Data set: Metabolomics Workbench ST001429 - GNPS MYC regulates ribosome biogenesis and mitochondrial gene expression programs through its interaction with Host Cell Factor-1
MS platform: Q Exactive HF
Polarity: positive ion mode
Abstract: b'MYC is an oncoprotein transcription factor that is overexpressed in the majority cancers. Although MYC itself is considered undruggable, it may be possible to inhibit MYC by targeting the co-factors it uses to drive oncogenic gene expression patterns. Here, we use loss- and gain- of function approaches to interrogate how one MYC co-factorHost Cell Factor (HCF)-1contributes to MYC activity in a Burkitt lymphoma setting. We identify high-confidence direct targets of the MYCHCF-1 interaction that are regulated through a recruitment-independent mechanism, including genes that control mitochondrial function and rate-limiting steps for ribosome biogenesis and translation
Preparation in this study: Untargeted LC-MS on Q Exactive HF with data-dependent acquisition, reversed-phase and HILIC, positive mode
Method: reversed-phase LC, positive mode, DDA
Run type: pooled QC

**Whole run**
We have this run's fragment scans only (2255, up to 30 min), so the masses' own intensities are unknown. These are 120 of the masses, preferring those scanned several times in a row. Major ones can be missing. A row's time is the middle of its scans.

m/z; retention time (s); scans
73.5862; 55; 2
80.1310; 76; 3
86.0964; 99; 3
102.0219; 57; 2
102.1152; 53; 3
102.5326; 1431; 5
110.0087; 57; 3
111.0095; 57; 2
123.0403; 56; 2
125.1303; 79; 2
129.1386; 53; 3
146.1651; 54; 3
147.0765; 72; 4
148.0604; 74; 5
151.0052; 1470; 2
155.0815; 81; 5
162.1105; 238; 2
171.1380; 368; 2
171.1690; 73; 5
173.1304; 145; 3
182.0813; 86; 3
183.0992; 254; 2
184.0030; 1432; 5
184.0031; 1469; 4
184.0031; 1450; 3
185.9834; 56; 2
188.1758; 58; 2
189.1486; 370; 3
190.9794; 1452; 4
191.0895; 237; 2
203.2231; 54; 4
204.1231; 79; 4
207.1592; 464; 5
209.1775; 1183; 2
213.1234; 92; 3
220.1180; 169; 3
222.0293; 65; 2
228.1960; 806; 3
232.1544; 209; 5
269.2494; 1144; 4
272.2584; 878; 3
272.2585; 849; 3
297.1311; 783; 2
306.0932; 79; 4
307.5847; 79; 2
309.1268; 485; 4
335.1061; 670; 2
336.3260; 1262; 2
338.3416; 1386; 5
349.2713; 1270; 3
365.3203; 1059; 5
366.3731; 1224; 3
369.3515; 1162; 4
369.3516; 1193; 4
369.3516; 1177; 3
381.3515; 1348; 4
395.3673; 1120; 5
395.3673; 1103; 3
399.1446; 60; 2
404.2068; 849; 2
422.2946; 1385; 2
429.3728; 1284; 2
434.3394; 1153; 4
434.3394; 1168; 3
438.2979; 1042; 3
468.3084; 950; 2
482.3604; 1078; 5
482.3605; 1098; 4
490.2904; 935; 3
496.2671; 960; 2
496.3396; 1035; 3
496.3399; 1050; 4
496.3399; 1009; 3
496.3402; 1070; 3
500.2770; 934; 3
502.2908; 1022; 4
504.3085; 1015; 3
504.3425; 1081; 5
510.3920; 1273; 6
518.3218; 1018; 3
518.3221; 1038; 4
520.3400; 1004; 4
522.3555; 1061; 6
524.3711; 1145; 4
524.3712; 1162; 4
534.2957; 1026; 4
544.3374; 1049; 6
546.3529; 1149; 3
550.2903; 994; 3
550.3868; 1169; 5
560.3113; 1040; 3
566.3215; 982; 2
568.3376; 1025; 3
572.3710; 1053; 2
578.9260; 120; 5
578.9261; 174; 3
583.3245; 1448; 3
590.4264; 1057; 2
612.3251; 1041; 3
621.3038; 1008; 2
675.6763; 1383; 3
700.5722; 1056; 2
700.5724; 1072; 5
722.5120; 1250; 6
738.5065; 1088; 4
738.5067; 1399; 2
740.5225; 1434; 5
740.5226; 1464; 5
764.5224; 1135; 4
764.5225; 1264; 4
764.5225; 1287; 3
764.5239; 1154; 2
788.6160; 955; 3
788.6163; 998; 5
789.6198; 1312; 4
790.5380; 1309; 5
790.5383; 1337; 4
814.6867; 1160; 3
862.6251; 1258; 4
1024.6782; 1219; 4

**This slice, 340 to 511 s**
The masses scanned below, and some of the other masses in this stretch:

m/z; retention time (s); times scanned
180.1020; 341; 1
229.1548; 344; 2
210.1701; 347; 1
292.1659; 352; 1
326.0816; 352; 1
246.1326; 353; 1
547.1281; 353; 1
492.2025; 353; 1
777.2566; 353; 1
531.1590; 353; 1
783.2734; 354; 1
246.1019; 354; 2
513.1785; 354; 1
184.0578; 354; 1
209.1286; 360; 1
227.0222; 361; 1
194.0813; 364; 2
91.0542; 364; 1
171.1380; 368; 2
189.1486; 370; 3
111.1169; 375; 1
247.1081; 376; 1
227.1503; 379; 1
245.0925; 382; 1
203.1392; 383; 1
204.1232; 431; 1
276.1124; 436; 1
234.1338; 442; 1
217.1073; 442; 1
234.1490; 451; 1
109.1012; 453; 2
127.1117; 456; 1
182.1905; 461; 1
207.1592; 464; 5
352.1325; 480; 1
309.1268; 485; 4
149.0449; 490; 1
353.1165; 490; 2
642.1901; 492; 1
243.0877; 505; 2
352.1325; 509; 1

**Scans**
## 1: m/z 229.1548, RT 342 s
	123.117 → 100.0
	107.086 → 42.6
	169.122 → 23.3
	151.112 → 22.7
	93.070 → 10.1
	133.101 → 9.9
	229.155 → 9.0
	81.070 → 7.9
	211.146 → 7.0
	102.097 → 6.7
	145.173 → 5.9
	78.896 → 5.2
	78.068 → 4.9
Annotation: Ion C11H21N2O3+, likely [M+H]+ of C11H20N2O3; structure open.
Fragment ions: 81.070 = C6H9+; 93.070 = C7H9+; 107.086 = C8H11+; 123.117 = C9H15+; 133.101 = C10H13+; 151.112 = C10H15O+; 169.122 = C10H17O2+; 229.155 = precursor

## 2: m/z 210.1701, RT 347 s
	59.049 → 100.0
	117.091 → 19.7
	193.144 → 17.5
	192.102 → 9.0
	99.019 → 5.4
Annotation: Ion C9H24NO4+, likely [M+NH4]+ of C9H20O4; structure open. Likely class: Organooxygen compounds.
Possible structures for C9H20O4 [M+NH4]+ (probability): 1-[2-(2-hydroxypropoxy)propoxy]propan-2-ol, CC(O)COCC(C)OCC(C)O: 0.14; 3-[3-(3-hydroxypropoxy)propoxy]propan-1-ol, OCCCOCCCOCCCO: 0.12; 2-[2-(2-hydroxypropoxy)propoxy]propan-1-ol, CC(O)COC(C)COC(C)CO: 0.07; none of these: 0.67
Fragment ions: 59.049 = C3H7O+; 117.091 = C6H13O2+; 193.144 = C9H21O4+

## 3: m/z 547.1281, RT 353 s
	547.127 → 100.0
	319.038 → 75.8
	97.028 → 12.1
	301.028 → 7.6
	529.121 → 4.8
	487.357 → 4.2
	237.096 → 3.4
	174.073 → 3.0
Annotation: The ion is best explained as C25H17F2N8O5+.
Fragment ions: 97.028 = C5H5O2+; 547.127 = precursor

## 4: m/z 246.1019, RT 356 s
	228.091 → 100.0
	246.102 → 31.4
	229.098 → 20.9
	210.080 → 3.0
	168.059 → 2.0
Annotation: Precursor loses H2O to 228.091.

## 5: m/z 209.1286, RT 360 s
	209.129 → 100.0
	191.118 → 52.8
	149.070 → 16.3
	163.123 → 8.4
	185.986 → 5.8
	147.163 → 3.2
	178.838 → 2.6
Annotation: The ion is C11H17N2O2+.
Fragment ions: 149.070 = C8H9N2O+; 163.123 = C10H15N2+; 191.118 = C11H15N2O+; 209.129 = precursor

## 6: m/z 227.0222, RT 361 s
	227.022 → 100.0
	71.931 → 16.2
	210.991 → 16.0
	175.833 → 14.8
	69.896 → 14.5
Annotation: Likely inorganic or metal-containing ion.

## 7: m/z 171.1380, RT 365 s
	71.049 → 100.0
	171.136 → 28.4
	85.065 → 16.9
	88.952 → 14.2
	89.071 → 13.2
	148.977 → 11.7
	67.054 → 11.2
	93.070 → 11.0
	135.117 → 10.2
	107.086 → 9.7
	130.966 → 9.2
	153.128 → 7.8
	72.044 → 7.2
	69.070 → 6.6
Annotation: The ion is C10H19O2+.
Fragment ions: 67.054 = C5H7+; 69.070 = C5H9+; 71.049 = C4H7O+; 85.065 = C5H9O+; 93.070 = C7H9+; 107.086 = C8H11+; 135.117 = C10H15+; 153.128 = C10H17O+

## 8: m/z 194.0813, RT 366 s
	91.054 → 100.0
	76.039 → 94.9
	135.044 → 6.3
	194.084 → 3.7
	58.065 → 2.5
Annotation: Phenylacetylglycine, O=C(O)CNC(=O)Cc1ccccc1; C10H11NO3, [M+H]+. No standard was run. Likely class: Carboxylic acids and derivatives.
Possible structures for C10H11NO3 [M+H]+ (probability): Phenylacetylglycine, O=C(O)CNC(=O)Cc1ccccc1: 0.93; none of these: 0.07
Fragment ions: 76.039 = C2H6NO2+; 91.054 = C7H7+ benzyl/tropylium; 135.044 = C8H7O2+

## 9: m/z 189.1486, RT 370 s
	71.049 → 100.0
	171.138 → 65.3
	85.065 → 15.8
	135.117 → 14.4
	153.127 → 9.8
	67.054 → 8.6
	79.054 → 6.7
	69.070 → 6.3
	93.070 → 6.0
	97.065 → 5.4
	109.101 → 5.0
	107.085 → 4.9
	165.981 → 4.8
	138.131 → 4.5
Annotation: Ion C10H21O3+, likely [M+H]+ of C10H20O3; structure open.
Possible structures for C10H20O3 [M+H]+ (probability): 10-Hydroxydecanoic acid, O=C(O)CCCCCCCCCO: 0.06; 2,6-Dimethyl-7-octene-2,3,6-triol, C=CC(C)(O)CCC(O)C(C)(C)O: 0.04; none of these: 0.90
Fragment ions: 67.054 = C5H7+; 69.070 = C5H9+; 71.049 = C4H7O+; 79.054 = C6H7+; 85.065 = C5H9O+; 93.070 = C7H9+; 97.065 = C6H9O+; 107.085 = C8H11+; 109.101 = C8H13+; 135.117 = C10H15+; 153.127 = C10H17O+; 171.138 = C10H19O2+

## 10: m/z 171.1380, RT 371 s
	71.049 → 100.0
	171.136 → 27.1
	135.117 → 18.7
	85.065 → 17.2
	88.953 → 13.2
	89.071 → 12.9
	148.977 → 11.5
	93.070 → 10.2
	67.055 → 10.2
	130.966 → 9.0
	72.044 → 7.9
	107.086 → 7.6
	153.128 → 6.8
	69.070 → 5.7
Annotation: Comes out with scan 9, and together they fit one molecule, C10H20O3, as [M+H]+ there and [M+H-H2O]+ here. From this scan alone: Likely the lipid FA 10:1 (C10H18O2, [M+H]+).
Fragment ions: 67.055 = C5H7+; 69.070 = C5H9+; 71.049 = C4H7O+; 85.065 = C5H9O+; 93.070 = C7H9+; 107.086 = C8H11+; 135.117 = C10H15+; 153.128 = C10H17O+

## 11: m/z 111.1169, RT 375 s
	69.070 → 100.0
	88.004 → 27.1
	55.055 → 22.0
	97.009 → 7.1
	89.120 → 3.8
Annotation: The ion is C8H15+.
Fragment ions: 55.055 = C4H7+; 69.070 = C5H9+

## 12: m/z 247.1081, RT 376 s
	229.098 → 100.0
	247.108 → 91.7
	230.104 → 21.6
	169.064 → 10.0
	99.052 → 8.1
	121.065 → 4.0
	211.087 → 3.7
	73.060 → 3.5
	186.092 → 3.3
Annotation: Ion C13H15N2O3+, likely [M+H]+ of C13H14N2O3; structure open.
Fragment ions: 169.064 = C12H9O+; 229.098 = C13H13N2O2+; 230.104 = C13H14N2O2+•; 247.108 = precursor

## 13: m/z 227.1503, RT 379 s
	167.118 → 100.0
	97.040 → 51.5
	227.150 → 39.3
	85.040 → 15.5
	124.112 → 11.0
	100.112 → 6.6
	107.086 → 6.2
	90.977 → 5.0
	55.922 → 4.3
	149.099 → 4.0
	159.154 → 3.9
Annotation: Ion C10H19N4O2+, likely [M+H]+ of C10H18N4O2; structure open.
Possible structures for C10H18N4O2 [M+H]+ (probability): CCCCCC1NC(=O)NC2NC(=O)NC12 (in silico): 0.16; CCCCCC12NC(=O)NC1(C)NC(=O)N2: 0.05; none of these: 0.79
Fragment ions: 85.040 = C3H5N2O+; 97.040 = C4H5N2O+; 100.112 = C6H14N+; 107.086 = C8H11+; 124.112 = C8H14N+; 167.118 = C9H15N2O+; 227.150 = precursor

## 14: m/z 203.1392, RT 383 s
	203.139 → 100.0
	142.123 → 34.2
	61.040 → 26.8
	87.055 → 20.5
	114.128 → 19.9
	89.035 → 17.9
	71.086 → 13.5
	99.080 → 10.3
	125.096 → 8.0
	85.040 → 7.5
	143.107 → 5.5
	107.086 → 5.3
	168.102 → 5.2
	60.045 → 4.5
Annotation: The ion is C9H19N2O3+.
Fragment ions: 60.045 = C2H6NO+; 71.086 = C5H11+; 85.040 = C3H5N2O+; 87.055 = C3H7N2O+; 89.035 = C2H5N2O2+; 99.080 = C6H11O+; 107.086 = C8H11+; 114.128 = C7H16N+; 125.096 = C8H13O+; 142.123 = C8H16NO+; 143.107 = C8H15O2+; 168.102 = C9H14NO2+; 203.139 = precursor

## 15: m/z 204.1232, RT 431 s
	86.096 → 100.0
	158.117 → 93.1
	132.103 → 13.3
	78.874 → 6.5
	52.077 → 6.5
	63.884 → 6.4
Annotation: The ion is C9H18NO4+. Likely class: Carboxylic acids and derivatives.
Fragment ions: 86.096 = C5H12N+; 132.103 = C6H14NO2+; 158.117 = C8H16NO2+

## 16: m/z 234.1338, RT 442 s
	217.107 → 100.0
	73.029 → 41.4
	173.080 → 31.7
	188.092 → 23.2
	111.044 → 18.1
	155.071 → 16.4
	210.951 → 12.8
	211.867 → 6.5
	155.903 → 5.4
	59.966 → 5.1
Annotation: The ion is C10H20NO5+.
Fragment ions: 73.029 = C3H5O2+; 111.044 = C6H7O2+; 155.071 = C8H11O3+; 173.080 = C8H13O4+; 188.092 = C8H14NO4+; 217.107 = C10H17O5+

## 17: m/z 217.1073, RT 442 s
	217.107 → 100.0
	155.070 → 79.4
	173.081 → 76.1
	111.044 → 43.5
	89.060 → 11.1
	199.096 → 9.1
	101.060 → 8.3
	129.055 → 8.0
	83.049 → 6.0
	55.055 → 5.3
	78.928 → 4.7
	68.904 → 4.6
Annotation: The ion is C10H17O5+.
Fragment ions: 55.055 = C4H7+; 83.049 = C5H7O+; 89.060 = C4H9O2+; 101.060 = C5H9O2+; 111.044 = C6H7O2+; 129.055 = C6H9O3+; 155.070 = C8H11O3+; 173.081 = C8H13O4+; 199.096 = C10H15O4+; 217.107 = precursor

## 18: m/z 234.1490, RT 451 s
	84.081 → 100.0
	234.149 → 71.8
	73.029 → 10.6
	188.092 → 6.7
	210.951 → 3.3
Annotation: The ion is C14H20NO2+.
Fragment ions: 73.029 = C3H5O2+; 84.081 = C5H10N+; 234.149 = precursor

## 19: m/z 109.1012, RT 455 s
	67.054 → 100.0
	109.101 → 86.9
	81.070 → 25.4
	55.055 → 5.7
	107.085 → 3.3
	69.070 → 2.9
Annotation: The ion is C8H13+.
Fragment ions: 55.055 = C4H7+; 67.054 = C5H7+; 81.070 = C6H9+; 109.101 = precursor

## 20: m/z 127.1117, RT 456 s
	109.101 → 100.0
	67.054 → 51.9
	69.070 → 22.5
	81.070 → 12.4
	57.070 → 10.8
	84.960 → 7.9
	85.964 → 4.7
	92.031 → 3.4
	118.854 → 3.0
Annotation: The ion is C8H15O+.
Possible structures (probability): sulcatone, CC(=O)CCC=C(C)C as [M+H]+: 0.21; 3,5-dimethylcyclohexanone, CC1CC(=O)CC(C)C1 as [M+H]+: 0.06; 3,3-dimethylcyclohexan-1-one, CC1(C)CCCC(=O)C1 as [M+H]+: 0.05; 1,2,2-trimethylcyclopentane-1,3-diol, CC1(O)CCC(O)C1(C)C as [M+H-H2O]+: 0.04; 3,4,5-trimethylcyclopentane-1,2-diol, CC1C(C)C(O)C(O)C1C as [M+H-H2O]+: 0.03; none of these: 0.61
Fragment ions: 57.070 = C4H9+; 67.054 = C5H7+; 69.070 = C5H9+; 81.070 = C6H9+; 109.101 = C8H13+

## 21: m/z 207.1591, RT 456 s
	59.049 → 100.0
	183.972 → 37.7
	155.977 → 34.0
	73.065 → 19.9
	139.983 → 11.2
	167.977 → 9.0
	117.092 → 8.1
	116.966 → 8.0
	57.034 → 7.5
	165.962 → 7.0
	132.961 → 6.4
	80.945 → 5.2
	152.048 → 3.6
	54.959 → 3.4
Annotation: Ion C10H23O4+, likely [M+H]+ of C10H22O4; structure open. Likely class: Organooxygen compounds. A better scan would help confirm this.
Possible structures for C10H22O4 [M+H]+ (probability): COCC(C)OCC(C)OCC(C)O: 0.23; 3-[3-(3-methoxypropoxy)propoxy]propan-1-ol, COCCCOCCCOCCCO: 0.05; 2-[2-(2-methoxypropoxy)propoxy]propan-1-ol, COC(C)COC(C)COC(C)CO: 0.05; none of these: 0.67
Fragment ions: 57.034 = C3H5O+; 59.049 = C3H7O+; 73.065 = C4H9O+; 117.092 = C6H13O2+

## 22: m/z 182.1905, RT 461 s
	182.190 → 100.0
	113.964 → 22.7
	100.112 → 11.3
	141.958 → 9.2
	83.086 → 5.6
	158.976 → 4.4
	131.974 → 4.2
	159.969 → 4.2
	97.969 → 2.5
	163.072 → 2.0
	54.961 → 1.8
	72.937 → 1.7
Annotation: The ion is C12H24N+.

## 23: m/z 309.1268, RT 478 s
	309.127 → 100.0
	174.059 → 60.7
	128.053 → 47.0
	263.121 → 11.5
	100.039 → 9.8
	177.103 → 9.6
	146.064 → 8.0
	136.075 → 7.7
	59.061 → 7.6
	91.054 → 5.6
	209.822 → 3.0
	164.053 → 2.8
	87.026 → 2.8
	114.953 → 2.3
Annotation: Likely benzylpenilloic acid, CC1(C)SC(CNC(=O)Cc2ccccc2)NC1C(=O)O (C15H20N2O3S, [M+H]+). Likely class: Carboxylic acids and derivatives.
Possible structures for C15H20N2O3S [M+H]+ (probability): benzylpenilloic acid, CC1(C)SC(CNC(=O)Cc2ccccc2)NC1C(=O)O: 0.77; none of these: 0.23
Fragment ions: 59.061 = C2H7N2+; 87.026 = C4H7S+; 91.054 = C7H7+ benzyl/tropylium; 100.039 = C4H6NO2+; 128.053 = C6H10NS+; 136.075 = C8H10NO+ (*NC(=O)Cc1ccccc1); 146.064 = C6H12NOS+; 164.053 = C9H10NS+; 174.059 = C7H12NO2S+ (*CC1NC(C(=O)O)C(C)(C)S1); 177.103 = C10H13N2O+; 263.121 = C14H19N2OS+; 309.127 = precursor

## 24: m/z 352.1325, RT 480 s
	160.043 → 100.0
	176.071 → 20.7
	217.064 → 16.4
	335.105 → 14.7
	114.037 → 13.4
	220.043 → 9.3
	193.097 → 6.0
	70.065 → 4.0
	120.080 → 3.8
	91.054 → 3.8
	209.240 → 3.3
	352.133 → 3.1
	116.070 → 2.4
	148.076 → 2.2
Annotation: The ion is C16H22N3O4S+.
Fragment ions: 114.037 = C5H8NS+; 160.043 = C6H10NO2S+; 176.071 = C10H10NO2+; 193.097 = C10H13N2O2+; 217.064 = C8H13N2O3S+; 220.043 = C11H10NO2S+; 335.105 = C16H19N2O4S+; 352.133 = precursor

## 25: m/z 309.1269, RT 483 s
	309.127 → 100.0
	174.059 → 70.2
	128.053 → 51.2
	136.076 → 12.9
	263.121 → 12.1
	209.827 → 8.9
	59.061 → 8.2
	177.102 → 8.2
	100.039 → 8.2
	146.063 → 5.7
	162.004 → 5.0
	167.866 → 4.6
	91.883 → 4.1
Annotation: Likely benzylpenilloic acid, CC1(C)SC(CNC(=O)Cc2ccccc2)NC1C(=O)O (C15H20N2O3S, [M+H]+). Likely class: Carboxylic acids and derivatives.
Possible structures for C15H20N2O3S [M+H]+ (probability): benzylpenilloic acid, CC1(C)SC(CNC(=O)Cc2ccccc2)NC1C(=O)O: 0.75; none of these: 0.25
Fragment ions: 59.061 = C2H7N2+; 100.039 = C4H6NO2+; 128.053 = C6H10NS+; 136.076 = C8H10NO+ (*NC(=O)Cc1ccccc1); 146.063 = C6H12NOS+; 174.059 = C7H12NO2S+ (*CC1NC(C(=O)O)C(C)(C)S1); 177.102 = C10H13N2O+; 263.121 = C14H19N2OS+; 309.127 = precursor

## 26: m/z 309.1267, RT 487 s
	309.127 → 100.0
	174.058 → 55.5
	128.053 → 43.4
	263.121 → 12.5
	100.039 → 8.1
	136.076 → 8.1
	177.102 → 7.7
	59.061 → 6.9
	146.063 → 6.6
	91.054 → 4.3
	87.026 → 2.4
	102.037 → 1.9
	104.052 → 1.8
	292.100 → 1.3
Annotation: The ion is C15H21N2O3S+. Likely class: Carboxylic acids and derivatives.
Fragment ions: 59.061 = C2H7N2+; 87.026 = C4H7S+; 91.054 = C7H7+; 100.039 = C4H6NO2+; 128.053 = C6H10NS+; 136.076 = C8H10NO+; 146.063 = C6H12NOS+; 174.058 = C7H12NO2S+; 177.102 = C10H13N2O+; 263.121 = C14H19N2OS+; 309.127 = precursor

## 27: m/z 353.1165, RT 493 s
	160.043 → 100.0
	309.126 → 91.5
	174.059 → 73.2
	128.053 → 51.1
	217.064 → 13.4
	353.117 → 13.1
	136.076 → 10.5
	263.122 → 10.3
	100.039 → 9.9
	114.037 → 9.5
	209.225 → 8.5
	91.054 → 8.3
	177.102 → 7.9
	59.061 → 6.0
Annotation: [M+H]+ of C16H20N2O5S; best candidate, uncertain: Benzylpenicilloic acid, CC1(C)SC(C(NC(=O)Cc2ccccc2)C(=O)O)NC1C(=O)O. Likely class: Carboxylic acids and derivatives.
Possible structures for C16H20N2O5S [M+H]+ (probability): Benzylpenicilloic acid, CC1(C)SC(C(NC(=O)Cc2ccccc2)C(=O)O)NC1C(=O)O: 0.70; CC1(C)C(C(=O)O)N2C(=O)C(NC(=O)Cc3ccccc3)C2[SH]1O: 0.07; none of these: 0.23
Fragment ions: 59.061 = C2H7N2+; 91.054 = C7H7+; 100.039 = C4H6NO2+; 114.037 = C5H8NS+; 128.053 = C6H10NS+; 136.076 = C8H10NO+; 160.043 = C6H10NO2S+; 174.059 = C7H12NO2S+; 177.102 = C10H13N2O+; 217.064 = C8H13N2O3S+; 263.122 = C14H19N2OS+; 309.126 = C15H21N2O3S+; 353.117 = precursor

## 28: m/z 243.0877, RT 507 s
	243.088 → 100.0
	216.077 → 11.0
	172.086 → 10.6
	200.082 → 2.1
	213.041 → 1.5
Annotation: lumichrome, Cc1cc2nc3[nH]c(=O)[nH]c(=O)c3nc2cc1C; C12H10N4O2, [M+H]+. No standard was run. Likely class: Pteridines and derivatives.
Possible structures for C12H10N4O2 [M+H]+ (probability): lumichrome, Cc1cc2nc3[nH]c(=O)[nH]c(=O)c3nc2cc1C: 0.94; none of these: 0.06
Fragment ions: 172.086 = C10H10N3+; 200.082 = C11H10N3O+; 216.077 = C11H10N3O2+; 243.088 = precursor

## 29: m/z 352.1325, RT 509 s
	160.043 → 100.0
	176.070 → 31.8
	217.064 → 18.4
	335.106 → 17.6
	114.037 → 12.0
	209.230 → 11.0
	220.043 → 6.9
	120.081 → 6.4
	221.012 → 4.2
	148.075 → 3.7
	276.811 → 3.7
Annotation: Tentatively Penicillin G, CC1(C)SC2C(NC(=O)Cc3ccccc3)C(=O)N2C1C(=O)O or a related isomer (C16H18N2O4S, [M+NH4]+). Likely class: Peptidomimetics.
Fragment ions: 114.037 = C5H8NS+; 120.081 = C8H10N+; 160.043 = C6H10NO2S+; 176.070 = C10H10NO2+; 217.064 = C8H13N2O3S+; 220.043 = C11H10NO2S+; 335.106 = C16H19N2O4S+

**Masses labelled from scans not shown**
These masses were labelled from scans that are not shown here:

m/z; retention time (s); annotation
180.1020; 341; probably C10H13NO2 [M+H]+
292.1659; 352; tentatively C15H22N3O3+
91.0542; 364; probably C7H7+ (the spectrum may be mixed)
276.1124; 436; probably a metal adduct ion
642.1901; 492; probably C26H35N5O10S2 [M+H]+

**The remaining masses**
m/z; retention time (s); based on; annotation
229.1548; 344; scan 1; probably C11H20N2O3 [M+H]+
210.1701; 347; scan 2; probably C9H20O4 [M+NH4]+
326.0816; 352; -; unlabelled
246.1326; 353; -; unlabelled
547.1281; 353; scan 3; C25H17F2N8O5+
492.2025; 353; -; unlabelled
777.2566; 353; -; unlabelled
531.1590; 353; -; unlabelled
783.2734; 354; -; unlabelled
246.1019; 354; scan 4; unlabelled
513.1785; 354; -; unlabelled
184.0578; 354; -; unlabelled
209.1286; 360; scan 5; C11H17N2O2+
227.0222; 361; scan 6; probably an inorganic or metal-containing ion
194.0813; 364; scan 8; Phenylacetylglycine, C10H11NO3 [M+H]+
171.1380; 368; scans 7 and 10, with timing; likely FA 10:1, C10H18O2 [M+H]+, though it may just be [M+H-H2O]+ of the molecule that gives 189.1486 (C10H20O3)
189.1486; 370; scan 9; probably C10H20O3 [M+H]+
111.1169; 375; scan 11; C8H15+
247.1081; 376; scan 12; probably C13H14N2O3 [M+H]+
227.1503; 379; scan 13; probably C10H18N4O2 [M+H]+
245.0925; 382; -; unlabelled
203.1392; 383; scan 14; C9H19N2O3+
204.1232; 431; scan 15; C9H18NO4+
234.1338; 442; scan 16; C10H20NO5+
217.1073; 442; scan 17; C10H17O5+
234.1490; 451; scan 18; C14H20NO2+
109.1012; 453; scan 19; C8H13+
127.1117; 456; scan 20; C8H15O+
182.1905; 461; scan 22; probably C12H24N+
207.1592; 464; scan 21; probably C10H22O4 [M+H]+
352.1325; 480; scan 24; C16H22N3O4S+
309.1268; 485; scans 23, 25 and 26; likely benzylpenilloic acid, C15H20N2O3S [M+H]+
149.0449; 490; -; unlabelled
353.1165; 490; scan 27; tentatively Benzylpenicilloic acid, C16H20N2O5S [M+H]+
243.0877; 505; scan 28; lumichrome, C12H10N4O2 [M+H]+
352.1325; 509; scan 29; tentatively Penicillin G or an isomer, C16H18N2O4S [M+NH4]+